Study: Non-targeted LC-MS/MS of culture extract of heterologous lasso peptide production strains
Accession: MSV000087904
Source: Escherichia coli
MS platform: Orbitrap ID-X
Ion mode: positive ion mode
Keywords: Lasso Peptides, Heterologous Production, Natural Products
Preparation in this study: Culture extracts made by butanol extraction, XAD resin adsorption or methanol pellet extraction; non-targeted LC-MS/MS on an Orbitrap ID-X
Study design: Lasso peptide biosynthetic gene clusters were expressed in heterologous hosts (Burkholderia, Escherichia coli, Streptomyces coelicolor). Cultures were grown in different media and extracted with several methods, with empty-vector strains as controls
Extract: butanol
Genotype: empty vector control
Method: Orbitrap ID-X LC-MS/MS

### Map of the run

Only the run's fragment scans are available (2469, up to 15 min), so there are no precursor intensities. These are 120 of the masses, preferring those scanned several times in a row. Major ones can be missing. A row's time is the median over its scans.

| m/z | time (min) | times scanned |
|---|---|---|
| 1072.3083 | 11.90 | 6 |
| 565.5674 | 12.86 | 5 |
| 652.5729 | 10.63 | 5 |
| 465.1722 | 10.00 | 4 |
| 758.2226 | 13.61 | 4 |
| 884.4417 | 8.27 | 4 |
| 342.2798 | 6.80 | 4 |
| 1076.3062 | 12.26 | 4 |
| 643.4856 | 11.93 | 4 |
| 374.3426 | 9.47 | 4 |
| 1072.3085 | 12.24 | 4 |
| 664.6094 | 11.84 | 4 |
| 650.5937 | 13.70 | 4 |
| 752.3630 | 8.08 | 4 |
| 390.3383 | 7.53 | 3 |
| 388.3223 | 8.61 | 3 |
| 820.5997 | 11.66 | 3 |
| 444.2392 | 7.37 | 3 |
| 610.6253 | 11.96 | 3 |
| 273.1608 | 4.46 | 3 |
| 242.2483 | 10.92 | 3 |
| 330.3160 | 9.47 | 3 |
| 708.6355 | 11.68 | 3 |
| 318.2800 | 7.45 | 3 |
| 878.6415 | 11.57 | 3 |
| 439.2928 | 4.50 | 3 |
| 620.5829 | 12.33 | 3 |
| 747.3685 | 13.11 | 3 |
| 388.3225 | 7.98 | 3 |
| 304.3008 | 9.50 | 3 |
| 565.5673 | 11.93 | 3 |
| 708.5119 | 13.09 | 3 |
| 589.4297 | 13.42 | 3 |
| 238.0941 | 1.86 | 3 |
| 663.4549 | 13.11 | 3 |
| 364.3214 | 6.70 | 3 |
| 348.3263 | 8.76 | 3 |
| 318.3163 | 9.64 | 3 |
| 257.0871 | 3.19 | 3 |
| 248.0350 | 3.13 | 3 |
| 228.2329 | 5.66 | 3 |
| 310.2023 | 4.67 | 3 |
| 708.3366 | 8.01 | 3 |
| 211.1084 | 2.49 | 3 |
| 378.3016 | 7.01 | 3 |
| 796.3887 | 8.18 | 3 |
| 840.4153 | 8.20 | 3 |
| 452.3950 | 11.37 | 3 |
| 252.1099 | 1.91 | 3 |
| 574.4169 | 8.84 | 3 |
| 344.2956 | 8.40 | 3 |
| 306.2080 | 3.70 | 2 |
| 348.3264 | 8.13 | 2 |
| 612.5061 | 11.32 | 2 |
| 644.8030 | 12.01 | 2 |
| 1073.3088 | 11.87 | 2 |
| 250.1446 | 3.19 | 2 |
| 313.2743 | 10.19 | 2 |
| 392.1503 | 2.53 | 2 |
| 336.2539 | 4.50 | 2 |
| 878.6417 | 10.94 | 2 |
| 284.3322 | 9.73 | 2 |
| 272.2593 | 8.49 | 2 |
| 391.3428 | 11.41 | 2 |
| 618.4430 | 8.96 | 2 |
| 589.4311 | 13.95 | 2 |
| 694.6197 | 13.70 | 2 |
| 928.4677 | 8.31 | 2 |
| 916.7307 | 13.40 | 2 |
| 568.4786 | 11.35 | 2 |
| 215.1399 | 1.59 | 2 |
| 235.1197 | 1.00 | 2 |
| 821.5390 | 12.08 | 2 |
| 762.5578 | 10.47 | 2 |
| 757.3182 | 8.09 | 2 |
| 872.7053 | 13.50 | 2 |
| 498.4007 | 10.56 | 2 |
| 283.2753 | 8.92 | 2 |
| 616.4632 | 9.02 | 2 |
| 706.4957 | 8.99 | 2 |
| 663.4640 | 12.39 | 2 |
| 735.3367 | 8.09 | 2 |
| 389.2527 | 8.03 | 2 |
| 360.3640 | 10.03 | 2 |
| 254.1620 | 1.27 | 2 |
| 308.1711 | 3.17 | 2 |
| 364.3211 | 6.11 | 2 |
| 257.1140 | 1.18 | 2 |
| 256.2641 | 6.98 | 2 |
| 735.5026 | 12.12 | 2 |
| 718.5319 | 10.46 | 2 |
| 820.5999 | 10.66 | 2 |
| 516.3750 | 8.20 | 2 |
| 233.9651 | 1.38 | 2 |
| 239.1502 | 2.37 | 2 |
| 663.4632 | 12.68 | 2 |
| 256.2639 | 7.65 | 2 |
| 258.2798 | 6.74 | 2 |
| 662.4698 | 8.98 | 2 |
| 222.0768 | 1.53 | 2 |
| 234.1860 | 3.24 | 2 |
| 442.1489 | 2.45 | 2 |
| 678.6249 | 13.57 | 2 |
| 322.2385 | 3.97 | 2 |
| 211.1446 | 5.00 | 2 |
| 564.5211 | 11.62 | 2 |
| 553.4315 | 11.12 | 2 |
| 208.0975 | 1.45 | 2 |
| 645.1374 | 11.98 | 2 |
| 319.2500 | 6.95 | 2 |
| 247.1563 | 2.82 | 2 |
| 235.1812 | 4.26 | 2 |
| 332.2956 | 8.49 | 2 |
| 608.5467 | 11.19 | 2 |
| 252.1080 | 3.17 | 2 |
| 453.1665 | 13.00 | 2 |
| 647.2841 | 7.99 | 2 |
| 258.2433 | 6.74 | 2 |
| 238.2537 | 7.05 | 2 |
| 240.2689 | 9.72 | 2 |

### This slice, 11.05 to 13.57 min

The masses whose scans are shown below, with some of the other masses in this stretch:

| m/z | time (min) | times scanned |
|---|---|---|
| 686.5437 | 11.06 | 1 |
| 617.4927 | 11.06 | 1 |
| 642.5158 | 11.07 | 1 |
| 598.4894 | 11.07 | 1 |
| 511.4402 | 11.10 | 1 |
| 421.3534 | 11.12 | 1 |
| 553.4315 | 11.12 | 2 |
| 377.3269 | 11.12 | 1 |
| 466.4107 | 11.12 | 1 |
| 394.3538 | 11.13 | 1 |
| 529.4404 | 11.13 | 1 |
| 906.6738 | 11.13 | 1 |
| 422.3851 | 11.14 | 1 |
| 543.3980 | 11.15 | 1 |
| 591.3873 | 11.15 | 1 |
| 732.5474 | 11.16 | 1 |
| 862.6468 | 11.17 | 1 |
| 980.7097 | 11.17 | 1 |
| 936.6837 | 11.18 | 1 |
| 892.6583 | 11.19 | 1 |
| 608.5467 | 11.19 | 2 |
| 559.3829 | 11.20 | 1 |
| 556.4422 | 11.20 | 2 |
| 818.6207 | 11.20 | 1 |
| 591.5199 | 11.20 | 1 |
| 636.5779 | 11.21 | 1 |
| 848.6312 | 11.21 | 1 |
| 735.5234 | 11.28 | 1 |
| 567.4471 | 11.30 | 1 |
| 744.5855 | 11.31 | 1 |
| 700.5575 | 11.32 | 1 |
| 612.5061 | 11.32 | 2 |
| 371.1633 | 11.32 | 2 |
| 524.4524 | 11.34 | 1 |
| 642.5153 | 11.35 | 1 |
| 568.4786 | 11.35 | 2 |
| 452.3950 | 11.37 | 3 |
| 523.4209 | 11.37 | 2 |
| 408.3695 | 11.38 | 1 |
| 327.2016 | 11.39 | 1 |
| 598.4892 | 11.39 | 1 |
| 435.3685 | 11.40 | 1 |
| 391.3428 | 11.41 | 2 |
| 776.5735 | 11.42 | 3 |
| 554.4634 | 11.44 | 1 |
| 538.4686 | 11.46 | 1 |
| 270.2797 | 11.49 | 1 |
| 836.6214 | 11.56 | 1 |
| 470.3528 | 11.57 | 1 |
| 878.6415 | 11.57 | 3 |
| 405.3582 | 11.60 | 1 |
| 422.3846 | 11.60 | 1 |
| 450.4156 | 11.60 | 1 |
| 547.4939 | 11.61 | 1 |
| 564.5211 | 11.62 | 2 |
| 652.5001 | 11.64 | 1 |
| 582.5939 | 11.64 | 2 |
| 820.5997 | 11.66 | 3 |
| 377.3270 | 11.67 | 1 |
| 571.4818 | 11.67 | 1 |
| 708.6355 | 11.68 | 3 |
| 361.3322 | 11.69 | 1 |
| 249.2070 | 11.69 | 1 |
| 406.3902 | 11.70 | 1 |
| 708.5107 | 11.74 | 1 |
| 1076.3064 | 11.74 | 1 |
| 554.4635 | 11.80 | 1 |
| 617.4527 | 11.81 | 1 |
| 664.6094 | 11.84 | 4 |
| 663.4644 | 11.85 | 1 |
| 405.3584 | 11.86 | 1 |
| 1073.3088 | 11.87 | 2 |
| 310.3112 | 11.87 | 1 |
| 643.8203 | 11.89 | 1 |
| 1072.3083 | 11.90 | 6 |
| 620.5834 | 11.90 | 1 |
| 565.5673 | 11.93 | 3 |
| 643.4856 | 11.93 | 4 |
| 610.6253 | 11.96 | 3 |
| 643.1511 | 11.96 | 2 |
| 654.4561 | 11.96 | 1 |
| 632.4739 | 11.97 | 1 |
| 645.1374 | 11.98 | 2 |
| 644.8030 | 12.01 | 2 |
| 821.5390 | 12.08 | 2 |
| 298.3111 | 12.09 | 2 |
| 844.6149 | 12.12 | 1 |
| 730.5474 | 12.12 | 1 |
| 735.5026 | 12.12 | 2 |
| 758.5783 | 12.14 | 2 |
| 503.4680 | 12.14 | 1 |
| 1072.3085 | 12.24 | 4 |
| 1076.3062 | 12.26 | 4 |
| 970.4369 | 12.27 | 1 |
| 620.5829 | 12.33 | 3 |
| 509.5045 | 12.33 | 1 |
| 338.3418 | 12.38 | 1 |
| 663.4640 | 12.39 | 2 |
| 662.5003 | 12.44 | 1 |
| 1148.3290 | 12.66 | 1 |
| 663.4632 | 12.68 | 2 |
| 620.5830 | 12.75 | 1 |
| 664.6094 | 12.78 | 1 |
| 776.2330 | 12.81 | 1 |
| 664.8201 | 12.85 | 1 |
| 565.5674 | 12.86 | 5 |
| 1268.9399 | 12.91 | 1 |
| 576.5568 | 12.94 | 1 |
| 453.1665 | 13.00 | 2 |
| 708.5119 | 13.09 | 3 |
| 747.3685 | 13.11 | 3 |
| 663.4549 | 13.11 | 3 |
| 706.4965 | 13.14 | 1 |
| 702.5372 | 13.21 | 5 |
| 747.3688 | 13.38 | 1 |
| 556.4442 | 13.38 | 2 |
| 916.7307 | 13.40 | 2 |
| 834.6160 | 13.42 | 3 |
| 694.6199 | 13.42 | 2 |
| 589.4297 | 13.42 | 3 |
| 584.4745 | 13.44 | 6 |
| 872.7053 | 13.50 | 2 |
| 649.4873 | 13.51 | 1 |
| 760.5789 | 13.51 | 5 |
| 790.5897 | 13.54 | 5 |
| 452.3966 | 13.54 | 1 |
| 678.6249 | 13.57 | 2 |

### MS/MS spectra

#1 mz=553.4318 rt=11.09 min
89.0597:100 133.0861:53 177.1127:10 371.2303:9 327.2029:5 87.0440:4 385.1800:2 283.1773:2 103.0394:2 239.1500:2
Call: C29H61O9+; most likely C29H60O9 as [M+H]+. No structure assigned. (p = 0.82).
Ranked candidates for C29H60O9 [M+H]+:
14% CCCCCCCCCCCC(C)OCCOCCOCCOCCOCCOCCOCCOCCO
11% CCCCCCCCCCCCCOCCOCCOCCOCCOCCOCCOCCOCCO
75% other
Peak formulas, by exact mass:
87.0440 = C4H7O2+
89.0597 = C4H9O2+
133.0861 = C6H13O3+
177.1127 = C8H17O4+

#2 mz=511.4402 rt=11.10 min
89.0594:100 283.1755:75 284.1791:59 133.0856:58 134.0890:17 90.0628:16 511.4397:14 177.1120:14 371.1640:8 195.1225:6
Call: C27H60NO7+; most likely C27H56O7 as [M+NH4]+. No structure assigned. The selected precursor is its M+1 isotope peak. (p = 0.82)

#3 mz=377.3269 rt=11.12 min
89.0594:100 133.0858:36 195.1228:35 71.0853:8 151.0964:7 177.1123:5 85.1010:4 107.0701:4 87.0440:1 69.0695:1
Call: [M+H]+ of C21H44O5; a weak lead is 2-[2-[2-(2-tridecoxyethoxy)ethoxy]ethoxy]ethanol, CCCCCCCCCCCCCOCCOCCOCCOCCO or something close to it. (p = 0.57).
Peak formulas, by exact mass:
71.0853 = C5H11+
85.1010 = C6H13+
151.0964 = C6H15O4+
195.1228 = C8H19O5+

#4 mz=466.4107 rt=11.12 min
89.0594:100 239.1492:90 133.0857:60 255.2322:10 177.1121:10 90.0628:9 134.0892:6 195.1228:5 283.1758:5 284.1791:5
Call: C25H56NO6+; most likely C25H52O6 as [M+NH4]+. No structure assigned. (p = 0.88).
Ranked candidates for C25H52O6 [M+NH4]+:
29% CCCCCCCCCCCCCCCOCCOCCOCCOCCOCCO
6% CCCCCCCCCCCCCC(C)OCCOCCOCCOCCOCCO (in silico)
65% other
Peak formulas, by exact mass:
195.1228 = C8H19O5+
239.1492 = C10H23O6+
255.2322 = C16H31O2+

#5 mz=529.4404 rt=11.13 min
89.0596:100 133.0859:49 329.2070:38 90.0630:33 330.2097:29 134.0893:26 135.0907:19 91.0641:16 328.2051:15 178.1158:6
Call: Low-mass fragments fit 133.0859 C6H13O3+, 89.0596 C4H9O2+.

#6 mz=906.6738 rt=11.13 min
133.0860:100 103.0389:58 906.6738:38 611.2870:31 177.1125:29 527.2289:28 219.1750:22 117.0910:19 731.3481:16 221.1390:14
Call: Ion formula probably C45H96NO16+. (p = 0.68).
Ranked candidates for C45H92O16 [M+NH4]+:
34% CCCCCCCCCCCCCCCOCCOCCOCCOCCOCCOCCOCCOCCOCCOCCOCCOCCOCCOCCOCCO
66% other
Peak formulas, by exact mass:
103.0389 = C4H7O3+
117.0910 = C6H13O2+
133.0860 = C6H13O3+
177.1125 = C8H17O4+
219.1750 = C15H23O+
221.1390 = C10H21O5+
906.6738 = C45H96NO16+ (precursor)

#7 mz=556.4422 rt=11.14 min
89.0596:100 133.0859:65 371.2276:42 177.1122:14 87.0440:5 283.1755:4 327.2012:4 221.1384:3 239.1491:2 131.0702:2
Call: Likely Octaethylene glycol monododecyl ether, CCCCCCCCCCCCOCCOCCOCCOCCOCCOCCOCCOCCO or a close isomer (C28H58O9, [M+NH4]+). (p = 0.75).
Peak formulas, by exact mass:
87.0440 = C4H7O2+
89.0596 = C4H9O2+
133.0859 = C6H13O3+
177.1122 = C8H17O4+
283.1755 = C12H27O7+
327.2012 = C14H31O8+
371.2276 = C16H35O9+

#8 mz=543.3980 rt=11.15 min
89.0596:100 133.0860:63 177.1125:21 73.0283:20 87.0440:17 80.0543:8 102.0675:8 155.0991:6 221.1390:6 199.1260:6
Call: Low-mass fragments fit 133.0860 C6H13O3+, 89.0596 C4H9O2+, 87.0440 C4H7O2+, 73.0283 C3H5O2+.

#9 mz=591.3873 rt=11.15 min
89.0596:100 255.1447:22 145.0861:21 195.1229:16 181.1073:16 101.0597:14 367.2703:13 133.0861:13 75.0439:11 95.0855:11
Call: Comes out with scan 1, and the two masses fit one molecule, C29H60O9, as [M+H]+ there and [M+K]+ here. That would make the ion C29H60KO9+.
Peak formulas, by exact mass:
75.0439 = C3H7O2+
89.0596 = C4H9O2+
95.0855 = C7H11+
101.0597 = C5H9O2+
133.0861 = C6H13O3+
145.0861 = C7H13O3+
181.1073 = C7H17O5+
195.1229 = C8H19O5+
255.1447 = C10H23O7+
367.2703 = C18H39O7+

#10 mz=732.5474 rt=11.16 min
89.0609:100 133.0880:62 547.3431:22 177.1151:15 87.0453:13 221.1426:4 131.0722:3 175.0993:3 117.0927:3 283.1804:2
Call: Ion formula probably C36H78NO13+. A better scan would help confirm this.

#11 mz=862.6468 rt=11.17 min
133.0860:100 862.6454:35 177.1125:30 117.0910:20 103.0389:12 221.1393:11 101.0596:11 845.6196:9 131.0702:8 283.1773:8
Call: C43H92NO15+; most likely C43H88O15 as [M+NH4]+. No structure assigned. (p = 0.89). Likely class: Organooxygen compounds.
Ranked candidates for C43H88O15 [M+NH4]+:
52% CCCCCCCCCCCCCCCOCCOCCOCCOCCOCCOCCOCCOCCOCCOCCOCCOCCOCCOCCO
48% other
Peak formulas, by exact mass:
101.0596 = C5H9O2+
103.0389 = C4H7O3+
117.0910 = C6H13O2+
131.0702 = C6H11O3+
133.0860 = C6H13O3+
177.1125 = C8H17O4+
845.6196 = C43H89O15+ (NH3 lost)
862.6454 = C43H92NO15+ (precursor)

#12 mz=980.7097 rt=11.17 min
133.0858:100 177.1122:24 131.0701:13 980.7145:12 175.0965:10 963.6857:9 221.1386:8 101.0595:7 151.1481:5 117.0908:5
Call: Likely siloxane background ion. A better scan would help confirm this. (p = 0.93)

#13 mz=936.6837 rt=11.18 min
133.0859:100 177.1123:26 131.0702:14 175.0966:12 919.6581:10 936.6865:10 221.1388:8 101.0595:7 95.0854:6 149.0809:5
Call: Ion formula probably C46H98NO17+. (p = 0.58).
Ranked candidates for C46H94O17 [M+NH4]+:
45% CCCCCCCCCCCCCCOCCOCCOCCOCCOCCOCCOCCOCCOCCOCCOCCOCCOCCOCCOCCOCCO
55% other
Peak formulas, by exact mass:
95.0854 = C7H11+
101.0595 = C5H9O2+
131.0702 = C6H11O3+
133.0859 = C6H13O3+
149.0809 = C6H13O4+
175.0966 = C8H15O4+
177.1123 = C8H17O4+
221.1388 = C10H21O5+
919.6581 = C46H95O17+ (NH3 lost)
936.6865 = C46H98NO17+ (precursor)

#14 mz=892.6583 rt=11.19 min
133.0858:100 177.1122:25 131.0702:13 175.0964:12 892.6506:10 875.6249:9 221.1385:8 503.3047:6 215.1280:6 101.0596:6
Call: Ion formula probably C44H94NO16+. (p = 0.57).
Ranked candidates for C44H90O16 [M+NH4]+:
26% CCCCCCCCCCCCCCOCCOCCOCCOCCOCCOCCOCCOCCOCCOCCOCCOCCOCCOCCOCCO
74% other
Peak formulas, by exact mass:
101.0596 = C5H9O2+
131.0702 = C6H11O3+
133.0858 = C6H13O3+
175.0964 = C8H15O4+
177.1122 = C8H17O4+
215.1280 = C11H19O4+
221.1385 = C10H21O5+
503.3047 = C22H47O12+
892.6506 = C44H94NO16+ (precursor)

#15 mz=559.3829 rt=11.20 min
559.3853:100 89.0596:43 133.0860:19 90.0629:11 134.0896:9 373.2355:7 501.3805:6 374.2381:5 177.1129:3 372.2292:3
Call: Low-mass fragments fit 133.0860 C6H13O3+, 89.0596 C4H9O2+.

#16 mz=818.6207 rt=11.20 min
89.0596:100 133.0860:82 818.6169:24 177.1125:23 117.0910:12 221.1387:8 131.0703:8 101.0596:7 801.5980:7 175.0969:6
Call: [M+NH4]+ of C41H84O14; a weak lead is CCCCCCCCCCCCCCCOCCOCCOCCOCCOCCOCCOCCOCCOCCOCCOCCOCCOCCO or something close to it. (p = 0.50).
Peak formulas, by exact mass:
89.0596 = C4H9O2+
101.0596 = C5H9O2+
117.0910 = C6H13O2+
131.0703 = C6H11O3+
133.0860 = C6H13O3+
175.0969 = C8H15O4+
177.1125 = C8H17O4+
221.1387 = C10H21O5+
818.6169 = C41H88NO14+ (precursor)

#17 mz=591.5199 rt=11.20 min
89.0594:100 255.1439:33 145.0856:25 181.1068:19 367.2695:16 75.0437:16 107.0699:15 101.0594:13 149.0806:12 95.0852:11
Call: Ion formula probably C34H71O7+. This ion alone may not settle the call. (p = 0.87).
Peak formulas, by exact mass:
75.0437 = C3H7O2+
95.0852 = C7H11+
101.0594 = C5H9O2+
107.0699 = C4H11O3+
145.0856 = C7H13O3+
149.0806 = C6H13O4+
181.1068 = C7H17O5+
255.1439 = C10H23O7+
367.2695 = C18H39O7+

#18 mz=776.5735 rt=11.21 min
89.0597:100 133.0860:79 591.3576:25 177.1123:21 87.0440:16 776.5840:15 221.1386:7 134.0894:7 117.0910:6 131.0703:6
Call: Ion formula probably C38H82NO14+. (p = 0.50).
Ranked candidates for C38H78O14 [M+NH4]+:
42% CCCCCCCCCCCCOCCOCCOCCOCCOCCOCCOCCOCCOCCOCCOCCOCCOCCO
58% other
Peak formulas, by exact mass:
87.0440 = C4H7O2+
89.0597 = C4H9O2+
117.0910 = C6H13O2+
131.0703 = C6H11O3+
133.0860 = C6H13O3+
177.1123 = C8H17O4+
221.1386 = C10H21O5+
591.3576 = C26H55O14+

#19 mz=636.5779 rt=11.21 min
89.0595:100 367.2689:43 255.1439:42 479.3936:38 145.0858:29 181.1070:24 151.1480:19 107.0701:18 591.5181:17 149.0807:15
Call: Mass differences fit C2H7N to 591.5181. Low-mass fragments fit 151.1480 C11H19+, 149.0807 C6H13O4+, 145.0858 C7H13O3+, 107.0701 C4H11O3+, 89.0595 C4H9O2+.

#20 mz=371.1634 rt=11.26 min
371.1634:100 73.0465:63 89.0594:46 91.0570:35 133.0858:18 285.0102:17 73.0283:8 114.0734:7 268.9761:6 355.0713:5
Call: Reads as magnesium adduct ion (MgC10H27N4O9+). (p = 0.96)

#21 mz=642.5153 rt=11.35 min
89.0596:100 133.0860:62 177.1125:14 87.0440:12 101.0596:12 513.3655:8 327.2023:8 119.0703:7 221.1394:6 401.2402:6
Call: C33H72NO10+; most likely C33H68O10 as [M+NH4]+. No structure assigned. (p = 0.82).
Peak formulas, by exact mass:
87.0440 = C4H7O2+
89.0596 = C4H9O2+
101.0596 = C5H9O2+
119.0703 = C5H11O3+
133.0860 = C6H13O3+
177.1125 = C8H17O4+
327.2023 = C14H31O8+

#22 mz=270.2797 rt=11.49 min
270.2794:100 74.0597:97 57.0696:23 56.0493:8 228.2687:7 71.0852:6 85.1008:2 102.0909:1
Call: C17H36NO+; most likely C17H35NO as [M+H]+. No structure assigned. (p = 0.94). Likely class: Carboxylic acids and derivatives.
Ranked candidates for C17H35NO [M+H]+:
46% N-methyl-N-tetradecylacetamide, CCCCCCCCCCCCCCN(C)C(C)=O
54% other
Peak formulas, by exact mass:
56.0493 = C3H6N+
57.0696 = C4H9+
71.0852 = C5H11+
74.0597 = C3H8NO+
228.2687 = C15H34N+ (C2H2O lost)
270.2794 = C17H36NO+ (precursor)

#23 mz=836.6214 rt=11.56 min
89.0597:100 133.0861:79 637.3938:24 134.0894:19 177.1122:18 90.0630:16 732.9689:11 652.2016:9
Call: Ion formula probably C41H88NO15+. The selected precursor is its M+2 isotope peak. (p = 0.66)

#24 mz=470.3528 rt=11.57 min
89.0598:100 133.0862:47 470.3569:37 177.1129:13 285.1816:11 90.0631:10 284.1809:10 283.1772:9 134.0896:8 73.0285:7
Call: Low-mass fragments fit 133.0862 C6H13O3+, 89.0598 C4H9O2+, 73.0285 C3H5O2+.

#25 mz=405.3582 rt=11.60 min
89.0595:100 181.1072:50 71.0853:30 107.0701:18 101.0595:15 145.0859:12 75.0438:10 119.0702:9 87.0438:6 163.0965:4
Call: C23H49O5+; most likely C23H48O5 as [M+H]+. No structure assigned. (p = 0.99).
Ranked candidates for C23H48O5 [M+H]+:
9% CCCCCCCCCCCCCCCCOCC(O)COCCOCCO (in silico)
3% 3-(3-hexadecoxy-2-methoxypropoxy)propane-1,2-diol, CCCCCCCCCCCCCCCCOCC(COCC(O)CO)OC
3% 1-octoxy-3-[2-(2-octoxyethoxy)ethoxy]propan-2-ol, CCCCCCCCOCCOCCOCC(O)COCCCCCCCC
85% other
Peak formulas, by exact mass:
71.0853 = C5H11+
75.0438 = C3H7O2+
87.0438 = C4H7O2+
101.0595 = C5H9O2+
107.0701 = C4H11O3+
119.0702 = C5H11O3+
145.0859 = C7H13O3+
163.0965 = C7H15O4+
181.1072 = C7H17O5+

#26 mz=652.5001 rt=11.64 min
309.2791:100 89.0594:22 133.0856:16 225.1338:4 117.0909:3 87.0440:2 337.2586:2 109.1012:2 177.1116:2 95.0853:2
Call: [M+NH4]+ of C34H66O10; a weak lead is CCCCCCCCC=CCCCCCCCC(=O)OCCOCCOCCOCCOCCOCCOCCOCCO or something close to it. (p = 0.57). Likely class: Fatty Acyls.
Peak formulas, by exact mass:
225.1338 = C9H21O6+
309.2791 = C20H37O2+

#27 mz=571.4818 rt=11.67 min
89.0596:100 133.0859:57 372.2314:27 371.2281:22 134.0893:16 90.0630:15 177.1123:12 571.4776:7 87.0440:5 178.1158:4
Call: Low-mass fragments fit 133.0859 C6H13O3+, 89.0596 C4H9O2+.

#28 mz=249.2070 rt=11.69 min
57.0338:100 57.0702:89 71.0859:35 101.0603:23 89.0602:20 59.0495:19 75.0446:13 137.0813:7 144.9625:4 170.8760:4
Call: C13H29O4+; most likely C13H28O4 as [M+H]+. No structure assigned. (p = 0.99).
Ranked candidates for C13H28O4 [M+H]+:
18% 3-(2-octoxyethoxy)propane-1,2-diol, CCCCCCCCOCCOCC(O)CO
9% CCCCCCCCOCC(O)COCCO (in silico)
73% other
Peak formulas, by exact mass:
57.0338 = C3H5O+
57.0702 = C4H9+
59.0495 = C3H7O+
71.0859 = C5H11+
75.0446 = C3H7O2+
89.0602 = C4H9O2+
101.0603 = C5H9O2+
137.0813 = C5H13O4+

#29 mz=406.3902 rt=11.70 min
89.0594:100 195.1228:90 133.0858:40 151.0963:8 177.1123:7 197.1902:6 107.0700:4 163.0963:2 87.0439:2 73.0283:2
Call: Low-mass fragments fit 151.0963 C6H15O4+, 133.0858 C6H13O3+, 89.0594 C4H9O2+.

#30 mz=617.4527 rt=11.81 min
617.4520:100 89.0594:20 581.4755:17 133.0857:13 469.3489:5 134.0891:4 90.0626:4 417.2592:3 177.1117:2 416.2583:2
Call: Mass differences fit HCl to 581.4755. Low-mass fragments fit 133.0857 C6H13O3+, 89.0594 C4H9O2+.

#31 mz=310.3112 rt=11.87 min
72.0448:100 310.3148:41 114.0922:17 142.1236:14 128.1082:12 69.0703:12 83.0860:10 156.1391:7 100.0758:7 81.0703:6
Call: Composition C20H40NO+; not identified further. May be an in-source fragment. (p = 1.00).
Peak formulas, by exact mass:
69.0703 = C5H9+
72.0448 = C3H6NO+
81.0703 = C6H9+
83.0860 = C6H11+
100.0758 = C5H10NO+
114.0922 = C6H12NO+
156.1391 = C9H18NO+

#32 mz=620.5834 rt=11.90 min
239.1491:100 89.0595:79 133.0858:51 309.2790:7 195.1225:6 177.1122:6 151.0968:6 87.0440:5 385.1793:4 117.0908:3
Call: Low-mass fragments fit 151.0968 C6H15O4+, 133.0858 C6H13O3+, 89.0595 C4H9O2+, 87.0440 C4H7O2+.

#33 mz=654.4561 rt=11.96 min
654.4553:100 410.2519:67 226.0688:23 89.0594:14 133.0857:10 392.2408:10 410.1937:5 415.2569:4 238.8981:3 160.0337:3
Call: C34H65NNaO9+; most likely C34H65NO9 as [M+Na]+. No structure assigned. This ion alone may not settle the call. (p = 0.92).
Peak formulas, by exact mass:
226.0688 = C8H13NNaO5+
392.2408 = C20H35NNaO5+
410.2519 = C20H37NNaO6+
654.4553 = C34H65NNaO9+ (precursor)

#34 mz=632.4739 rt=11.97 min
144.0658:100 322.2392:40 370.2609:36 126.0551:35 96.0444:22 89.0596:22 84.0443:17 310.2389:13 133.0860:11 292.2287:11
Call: Appears at about the same time as scan 33, and the two masses fit one molecule, C34H65NO9, as [M+Na]+ there and [M+H]+ here. That would make the ion C34H66NO9+.
Ranked candidates for C34H65NO9 [M+H]+:
12% CCCCCCCCCCCC(O)CC(=O)NC1C(O)OC(CO)C(O)C1OC(=O)CC(O)CCCCCCCCCCC (in silico)
8% CCCCCCCCCCCC(O)CC(=O)OC(CCCCCCCCCCC)CC(=O)NC(C=O)C(O)C(O)C(O)CO
80% other
Peak formulas, by exact mass:
84.0443 = C4H6NO+
96.0444 = C5H6NO+
126.0551 = C6H8NO2+
144.0658 = C6H10NO3+

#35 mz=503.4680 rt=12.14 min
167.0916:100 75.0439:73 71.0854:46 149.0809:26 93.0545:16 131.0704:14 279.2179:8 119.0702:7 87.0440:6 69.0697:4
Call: Ion C30H63O5+; neutral C30H62O5, RDBE 0; structure open.
Peak formulas, by exact mass:
69.0697 = C5H9+
71.0854 = C5H11+
75.0439 = C3H7O2+
87.0440 = C4H7O2+
93.0545 = C3H9O3+
119.0702 = C5H11O3+
131.0704 = C6H11O3+
149.0809 = C6H13O4+
167.0916 = C6H15O5+

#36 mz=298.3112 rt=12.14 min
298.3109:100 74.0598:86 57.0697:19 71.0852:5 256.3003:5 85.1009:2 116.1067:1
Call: C19H40NO+; most likely C19H39NO as [M+H]+. No structure assigned. (p = 0.97).
Ranked candidates for C19H39NO [M+H]+:
18% N-hexadecyl-N-methylacetamide, CCCCCCCCCCCCCCCCN(C)C(C)=O
82% other
Peak formulas, by exact mass:
57.0697 = C4H9+
71.0852 = C5H11+
74.0598 = C3H8NO+
256.3003 = C17H38N+ (C2H2O lost)
298.3109 = C19H40NO+ (precursor)

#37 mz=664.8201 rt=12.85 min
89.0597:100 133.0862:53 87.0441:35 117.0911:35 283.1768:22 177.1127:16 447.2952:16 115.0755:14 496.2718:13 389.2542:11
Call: Low-mass fragments fit 133.0862 C6H13O3+, 117.0911 C6H13O2+, 115.0755 C6H11O2+, 89.0597 C4H9O2+, 87.0441 C4H7O2+.

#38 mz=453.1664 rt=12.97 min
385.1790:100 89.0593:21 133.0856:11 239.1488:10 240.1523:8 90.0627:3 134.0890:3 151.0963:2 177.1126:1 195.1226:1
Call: Low-mass fragments fit 133.0856 C6H13O3+, 89.0593 C4H9O2+.

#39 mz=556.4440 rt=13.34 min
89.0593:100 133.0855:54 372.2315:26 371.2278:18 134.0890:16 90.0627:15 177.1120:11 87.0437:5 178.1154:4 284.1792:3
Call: Likely Octaethylene glycol monododecyl ether, CCCCCCCCCCCCOCCOCCOCCOCCOCCOCCOCCOCCO or a close isomer (C28H58O9, [M+NH4]+). (p = 0.73). Likely class: Organooxygen compounds.
Peak formulas, by exact mass:
87.0437 = C4H7O2+
89.0593 = C4H9O2+
133.0855 = C6H13O3+
177.1120 = C8H17O4+
371.2278 = C16H35O9+

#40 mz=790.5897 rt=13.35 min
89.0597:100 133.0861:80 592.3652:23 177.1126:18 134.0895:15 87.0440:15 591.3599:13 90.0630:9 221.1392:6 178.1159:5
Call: Ion formula probably C39H84NO14+. (p = 0.69). Likely class: Organooxygen compounds.
Ranked candidates for C39H80O14 [M+NH4]+:
47% CCCCCCCCCCCCCOCCOCCOCCOCCOCCOCCOCCOCCOCCOCCOCCOCCOCCO
53% other
Peak formulas, by exact mass:
87.0440 = C4H7O2+
89.0597 = C4H9O2+
133.0861 = C6H13O3+
177.1126 = C8H17O4+
221.1392 = C10H21O5+
591.3599 = C26H55O14+

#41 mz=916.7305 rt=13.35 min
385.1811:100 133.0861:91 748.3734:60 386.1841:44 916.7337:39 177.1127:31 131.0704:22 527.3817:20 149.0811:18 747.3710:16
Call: Low-mass fragments fit 149.0811 C6H13O4+, 133.0861 C6H13O3+, 131.0704 C6H11O3+.

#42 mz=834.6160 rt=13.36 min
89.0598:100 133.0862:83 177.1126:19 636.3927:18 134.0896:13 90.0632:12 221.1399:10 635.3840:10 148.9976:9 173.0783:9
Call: C41H88NO15+; most likely C41H84O15 as [M+NH4]+. No structure assigned. (p = 0.79).
Ranked candidates for C41H84O15 [M+NH4]+:
29% CCCCCCCCCCCCCOCCOCCOCCOCCOCCOCCOCCOCCOCCOCCOCCOCCOCCOCCO
4% CC(C)CCCCCCCCCCOCCOCCOCCOCCOCCOCCOCCOCCOCCOCCOCCOCCOCCOCCO
67% other
Peak formulas, by exact mass:
89.0598 = C4H9O2+
133.0862 = C6H13O3+
177.1126 = C8H17O4+
635.3840 = C28H59O15+

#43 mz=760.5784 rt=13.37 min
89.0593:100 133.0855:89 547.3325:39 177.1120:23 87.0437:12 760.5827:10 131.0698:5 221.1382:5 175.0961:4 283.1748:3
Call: C38H82NO13+; most likely C38H78O13 as [M+NH4]+. No structure assigned. (p = 0.81).
Ranked candidates for C38H78O13 [M+NH4]+:
36% CCCCCCCCCCCCCCOCCOCCOCCOCCOCCOCCOCCOCCOCCOCCOCCOCCO
3% CCCCCCCCCCCCC(C)OCCOCCOCCOCCOCCOCCOCCOCCOCCOCCOCCOCCO (in silico)
61% other
Peak formulas, by exact mass:
87.0437 = C4H7O2+
89.0593 = C4H9O2+
131.0698 = C6H11O3+
133.0855 = C6H13O3+
175.0961 = C8H15O4+
177.1120 = C8H17O4+
221.1382 = C10H21O5+
547.3325 = C24H51O13+
760.5827 = C38H82NO13+ (precursor)

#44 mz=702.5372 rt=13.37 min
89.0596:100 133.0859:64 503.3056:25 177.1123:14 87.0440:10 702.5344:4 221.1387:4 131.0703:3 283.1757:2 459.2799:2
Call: Ion formula probably C35H76NO12+. (p = 0.58).
Ranked candidates for C35H72O12 [M+NH4]+:
41% CCCCCCCCCCCCCOCCOCCOCCOCCOCCOCCOCCOCCOCCOCCOCCO
59% other
Peak formulas, by exact mass:
87.0440 = C4H7O2+
89.0596 = C4H9O2+
133.0859 = C6H13O3+
177.1123 = C8H17O4+
503.3056 = C22H47O12+
702.5344 = C35H76NO12+ (precursor)

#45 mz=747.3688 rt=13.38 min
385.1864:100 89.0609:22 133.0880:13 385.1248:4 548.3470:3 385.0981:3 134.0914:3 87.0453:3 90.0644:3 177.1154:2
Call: Formula candidates: C36H56N2NaO13+, score 0.12.

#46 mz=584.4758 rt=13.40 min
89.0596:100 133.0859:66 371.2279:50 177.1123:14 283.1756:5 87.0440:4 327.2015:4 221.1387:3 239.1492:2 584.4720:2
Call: [M+NH4]+ of C30H62O9; a weak lead is CCCCCCCCCCCCCCOCCOCCOCCOCCOCCOCCOCCOCCO or something close to it. (p = 0.60).
Peak formulas, by exact mass:
87.0440 = C4H7O2+
89.0596 = C4H9O2+
133.0859 = C6H13O3+
177.1123 = C8H17O4+
283.1756 = C12H27O7+
327.2015 = C14H31O8+
371.2279 = C16H35O9+
584.4720 = C30H66NO9+ (precursor)

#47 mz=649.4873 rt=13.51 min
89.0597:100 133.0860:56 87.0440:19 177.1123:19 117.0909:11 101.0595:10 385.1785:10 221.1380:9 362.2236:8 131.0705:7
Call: Low-mass fragments fit 133.0860 C6H13O3+, 131.0705 C6H11O3+, 117.0909 C6H13O2+, 101.0595 C5H9O2+, 89.0597 C4H9O2+, 87.0440 C4H7O2+.

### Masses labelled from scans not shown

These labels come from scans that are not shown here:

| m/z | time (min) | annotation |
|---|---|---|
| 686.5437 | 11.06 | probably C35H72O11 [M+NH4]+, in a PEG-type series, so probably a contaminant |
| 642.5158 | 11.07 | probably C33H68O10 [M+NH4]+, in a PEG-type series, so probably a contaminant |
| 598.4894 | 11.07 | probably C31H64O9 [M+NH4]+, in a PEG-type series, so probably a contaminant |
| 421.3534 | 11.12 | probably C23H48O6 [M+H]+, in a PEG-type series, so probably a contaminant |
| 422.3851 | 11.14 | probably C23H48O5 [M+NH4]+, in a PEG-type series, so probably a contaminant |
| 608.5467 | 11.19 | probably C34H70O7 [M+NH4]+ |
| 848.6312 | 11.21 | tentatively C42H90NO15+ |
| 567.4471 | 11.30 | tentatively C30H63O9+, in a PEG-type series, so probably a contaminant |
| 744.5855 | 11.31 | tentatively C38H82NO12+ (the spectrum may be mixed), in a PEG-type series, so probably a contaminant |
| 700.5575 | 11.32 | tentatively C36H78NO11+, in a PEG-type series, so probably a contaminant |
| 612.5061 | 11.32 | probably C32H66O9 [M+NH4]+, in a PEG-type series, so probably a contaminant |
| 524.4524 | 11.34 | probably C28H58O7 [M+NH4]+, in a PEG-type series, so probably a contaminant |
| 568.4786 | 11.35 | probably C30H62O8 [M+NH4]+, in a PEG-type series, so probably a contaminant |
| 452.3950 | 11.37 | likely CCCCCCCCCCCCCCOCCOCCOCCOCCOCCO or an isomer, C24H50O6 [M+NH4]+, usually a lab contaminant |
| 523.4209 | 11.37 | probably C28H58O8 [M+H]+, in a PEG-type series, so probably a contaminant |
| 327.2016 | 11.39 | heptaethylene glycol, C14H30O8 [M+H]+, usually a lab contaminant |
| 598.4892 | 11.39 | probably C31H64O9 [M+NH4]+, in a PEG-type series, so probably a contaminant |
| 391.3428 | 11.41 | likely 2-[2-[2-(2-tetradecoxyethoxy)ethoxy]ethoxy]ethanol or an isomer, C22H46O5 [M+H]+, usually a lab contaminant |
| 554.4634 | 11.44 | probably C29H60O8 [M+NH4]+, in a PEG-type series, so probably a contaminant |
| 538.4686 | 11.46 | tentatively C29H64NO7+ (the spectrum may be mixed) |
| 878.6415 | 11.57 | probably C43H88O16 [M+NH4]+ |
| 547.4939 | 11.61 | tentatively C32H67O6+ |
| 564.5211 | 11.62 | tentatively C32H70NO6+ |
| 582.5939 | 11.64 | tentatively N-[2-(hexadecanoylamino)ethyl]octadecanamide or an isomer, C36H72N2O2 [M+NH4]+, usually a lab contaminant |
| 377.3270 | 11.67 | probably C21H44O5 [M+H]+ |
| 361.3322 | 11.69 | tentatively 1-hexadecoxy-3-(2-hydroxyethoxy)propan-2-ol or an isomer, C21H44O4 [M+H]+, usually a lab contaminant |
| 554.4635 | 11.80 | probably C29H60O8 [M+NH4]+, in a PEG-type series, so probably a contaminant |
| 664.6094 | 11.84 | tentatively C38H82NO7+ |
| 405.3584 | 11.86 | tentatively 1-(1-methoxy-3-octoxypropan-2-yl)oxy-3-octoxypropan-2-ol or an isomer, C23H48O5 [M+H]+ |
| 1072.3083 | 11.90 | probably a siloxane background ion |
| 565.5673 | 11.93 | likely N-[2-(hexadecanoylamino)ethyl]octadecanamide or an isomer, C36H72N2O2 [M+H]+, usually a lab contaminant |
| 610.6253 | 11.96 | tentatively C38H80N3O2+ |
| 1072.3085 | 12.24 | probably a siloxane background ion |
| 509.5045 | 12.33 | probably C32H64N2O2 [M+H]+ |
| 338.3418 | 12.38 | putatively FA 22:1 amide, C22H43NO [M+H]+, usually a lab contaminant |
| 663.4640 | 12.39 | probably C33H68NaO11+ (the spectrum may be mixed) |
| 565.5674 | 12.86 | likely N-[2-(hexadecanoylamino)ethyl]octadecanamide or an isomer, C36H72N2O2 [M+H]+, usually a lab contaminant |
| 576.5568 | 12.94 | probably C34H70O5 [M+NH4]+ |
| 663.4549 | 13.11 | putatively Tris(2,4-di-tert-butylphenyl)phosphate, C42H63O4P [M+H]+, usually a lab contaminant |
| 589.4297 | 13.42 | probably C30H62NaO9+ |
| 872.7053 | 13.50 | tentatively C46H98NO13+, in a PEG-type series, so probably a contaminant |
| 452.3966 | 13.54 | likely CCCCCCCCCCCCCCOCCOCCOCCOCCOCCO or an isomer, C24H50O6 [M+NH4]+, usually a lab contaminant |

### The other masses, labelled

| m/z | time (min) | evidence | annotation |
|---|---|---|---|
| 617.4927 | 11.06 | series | probably a PEG-type polymer or detergent, one of a series with steps of C2H4O |
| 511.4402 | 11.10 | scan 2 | perhaps an isotope peak of C27H60NO7+ |
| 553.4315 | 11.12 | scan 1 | probably C29H60O9 [M+H]+, in a PEG-type series, so probably a contaminant |
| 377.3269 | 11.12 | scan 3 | tentatively 2-[2-[2-(2-tridecoxyethoxy)ethoxy]ethoxy]ethanol or an isomer, C21H44O5 [M+H]+, usually a lab contaminant |
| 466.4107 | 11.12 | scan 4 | probably C25H52O6 [M+NH4]+, in a PEG-type series, so probably a contaminant |
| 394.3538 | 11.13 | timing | probably [M+NH4]+ of the molecule that gives 377.3269 (C21H44O5), usually a lab contaminant |
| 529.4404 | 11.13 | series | probably a PEG-type polymer or detergent, one of a series with steps of C2H4O |
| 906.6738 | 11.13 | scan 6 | tentatively C45H96NO16+, in a PEG-type series, so probably a contaminant |
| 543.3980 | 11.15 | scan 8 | no label |
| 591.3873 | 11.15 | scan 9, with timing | probably [M+K]+ of the molecule that gives 553.4315 (C29H60O9), in a PEG-type series, so probably a contaminant |
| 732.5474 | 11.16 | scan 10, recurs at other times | tentatively C36H78NO13+ (perhaps background, or a peak's tail) |
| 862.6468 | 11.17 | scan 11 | probably C43H88O15 [M+NH4]+, in a PEG-type series, so probably a contaminant |
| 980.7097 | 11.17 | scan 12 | probably a siloxane background ion |
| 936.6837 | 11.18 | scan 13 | tentatively C46H98NO17+ |
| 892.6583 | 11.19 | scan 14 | tentatively C44H94NO16+ |
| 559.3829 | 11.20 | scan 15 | no label |
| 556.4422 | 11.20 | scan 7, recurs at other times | likely Octaethylene glycol monododecyl ether or an isomer, C28H58O9 [M+NH4]+, usually a lab contaminant (perhaps background, or a peak's tail) |
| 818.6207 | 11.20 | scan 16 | tentatively CCCCCCCCCCCCCCCOCCOCCOCCOCCOCCOCCOCCOCCOCCOCCOCCOCCOCCO or an isomer, C41H84O14 [M+NH4]+, usually a lab contaminant |
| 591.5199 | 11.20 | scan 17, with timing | probably [M+H]+ of the molecule that gives 608.5467 (C34H70O7) |
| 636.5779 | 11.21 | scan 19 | no label |
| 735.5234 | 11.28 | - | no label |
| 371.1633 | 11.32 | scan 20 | probably a magnesium adduct ion |
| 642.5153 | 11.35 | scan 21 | probably C33H68O10 [M+NH4]+, in a PEG-type series, so probably a contaminant |
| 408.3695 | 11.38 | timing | probably [M+NH4]+ of the molecule that gives 391.3428 (C22H46O5), usually a lab contaminant |
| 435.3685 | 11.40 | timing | probably [M+H]+ of the molecule that gives 452.3950 (likely CCCCCCCCCCCCCCOCCOCCOCCOCCOCCO or an isomer), usually a lab contaminant |
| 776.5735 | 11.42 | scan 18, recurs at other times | tentatively C38H82NO14+ (perhaps background, or a peak's tail) |
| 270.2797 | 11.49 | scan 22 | probably C17H35NO [M+H]+ |
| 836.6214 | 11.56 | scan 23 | perhaps an isotope peak of C41H88NO15+ |
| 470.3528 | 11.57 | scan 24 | no label |
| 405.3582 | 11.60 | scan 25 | probably C23H48O5 [M+H]+ |
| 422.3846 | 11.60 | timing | probably [M+NH4]+ of the molecule that gives 405.3582 (C23H48O5) |
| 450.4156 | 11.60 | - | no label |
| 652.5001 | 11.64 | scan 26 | tentatively CCCCCCCCC=CCCCCCCCC(=O)OCCOCCOCCOCCOCCOCCOCCOCCO or an isomer, C34H66O10 [M+NH4]+, usually a lab contaminant |
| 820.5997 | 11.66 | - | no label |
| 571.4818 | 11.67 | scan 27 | no label |
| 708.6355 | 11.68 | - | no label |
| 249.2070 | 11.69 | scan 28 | probably C13H28O4 [M+H]+ |
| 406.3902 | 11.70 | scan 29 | no label |
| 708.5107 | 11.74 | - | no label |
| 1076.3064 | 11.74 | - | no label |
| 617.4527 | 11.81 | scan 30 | no label |
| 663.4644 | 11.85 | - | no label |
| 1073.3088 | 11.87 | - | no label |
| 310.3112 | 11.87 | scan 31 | C20H40NO+ |
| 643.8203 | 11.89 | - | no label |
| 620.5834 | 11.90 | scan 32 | no label |
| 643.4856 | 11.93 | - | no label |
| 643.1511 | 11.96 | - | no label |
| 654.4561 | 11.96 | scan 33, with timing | probably [M+Na]+ of the molecule that gives 632.4739 (C34H65NO9) |
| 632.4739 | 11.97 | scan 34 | probably C34H65NO9 [M+H]+ |
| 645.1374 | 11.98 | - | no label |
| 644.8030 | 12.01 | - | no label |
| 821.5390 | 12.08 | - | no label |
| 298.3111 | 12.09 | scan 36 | probably C19H39NO [M+H]+ |
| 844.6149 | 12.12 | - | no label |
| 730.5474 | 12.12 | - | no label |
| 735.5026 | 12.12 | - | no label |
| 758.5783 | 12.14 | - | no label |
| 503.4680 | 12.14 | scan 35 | C30H63O5+ |
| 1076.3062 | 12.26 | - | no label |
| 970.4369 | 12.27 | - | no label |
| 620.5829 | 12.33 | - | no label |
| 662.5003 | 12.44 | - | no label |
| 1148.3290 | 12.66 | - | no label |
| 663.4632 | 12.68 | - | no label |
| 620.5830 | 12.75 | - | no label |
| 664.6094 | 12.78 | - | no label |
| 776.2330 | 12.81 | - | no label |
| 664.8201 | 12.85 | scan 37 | no label |
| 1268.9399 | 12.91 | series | probably a PEG-type polymer or detergent, one of a series with steps of C2H4O |
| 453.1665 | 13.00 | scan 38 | no label |
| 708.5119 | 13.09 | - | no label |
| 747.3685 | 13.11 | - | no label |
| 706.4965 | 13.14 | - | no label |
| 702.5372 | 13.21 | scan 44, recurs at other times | tentatively C35H76NO12+ (perhaps background, or a peak's tail) |
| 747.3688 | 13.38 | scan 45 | no label |
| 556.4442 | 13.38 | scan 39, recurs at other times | likely Octaethylene glycol monododecyl ether or an isomer, C28H58O9 [M+NH4]+, usually a lab contaminant (perhaps background, or a peak's tail) |
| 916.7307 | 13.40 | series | probably a PEG-type polymer or detergent, one of a series with steps of C2H4O |
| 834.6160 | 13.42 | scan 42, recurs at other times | probably C41H84O15 [M+NH4]+ (perhaps background, or a peak's tail) |
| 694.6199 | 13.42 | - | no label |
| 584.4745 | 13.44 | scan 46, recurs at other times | tentatively CCCCCCCCCCCCCCOCCOCCOCCOCCOCCOCCOCCOCCO or an isomer, C30H62O9 [M+NH4]+, usually a lab contaminant (perhaps background, or a peak's tail) |
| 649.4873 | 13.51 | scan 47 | no label |
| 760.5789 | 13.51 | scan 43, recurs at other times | probably C38H78O13 [M+NH4]+ (perhaps background, or a peak's tail) |
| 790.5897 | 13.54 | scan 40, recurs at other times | tentatively C39H84NO14+ (perhaps background, or a peak's tail) |
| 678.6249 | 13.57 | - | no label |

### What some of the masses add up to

- At 11.12 min, 2 masses probably come from one molecule, C29H60O9, in a PEG-type series, so probably a contaminant: 553.4315 [M+H]+ and 591.3873 [M+K]+.
- At 11.12 min, 2 masses probably come from one molecule, tentatively 2-[2-[2-(2-tridecoxyethoxy)ethoxy]ethoxy]ethanol or an isomer (C21H44O5), usually a lab contaminant: 377.3269 [M+H]+ and 394.3538 [M+NH4]+.
- At 11.19 min, 2 masses probably come from one molecule, C34H70O7: 608.5467 [M+NH4]+ and 591.5199 [M+H]+.
- At 11.37 min, 2 masses probably come from one molecule, likely CCCCCCCCCCCCCCOCCOCCOCCOCCOCCO or an isomer (C24H50O6), usually a lab contaminant: 452.3950 [M+NH4]+ and 435.3685 [M+H]+.
- At 11.41 min, 2 masses probably come from one molecule, likely 2-[2-[2-(2-tetradecoxyethoxy)ethoxy]ethoxy]ethanol or an isomer (C22H46O5), usually a lab contaminant: 391.3428 [M+H]+ and 408.3695 [M+NH4]+.
- At 11.60 min, 2 masses probably come from one molecule, C23H48O5: 405.3582 [M+H]+ and 422.3846 [M+NH4]+.
- At 11.97 min, 2 masses probably come from one molecule, C34H65NO9: 632.4739 [M+H]+ and 654.4561 [M+Na]+.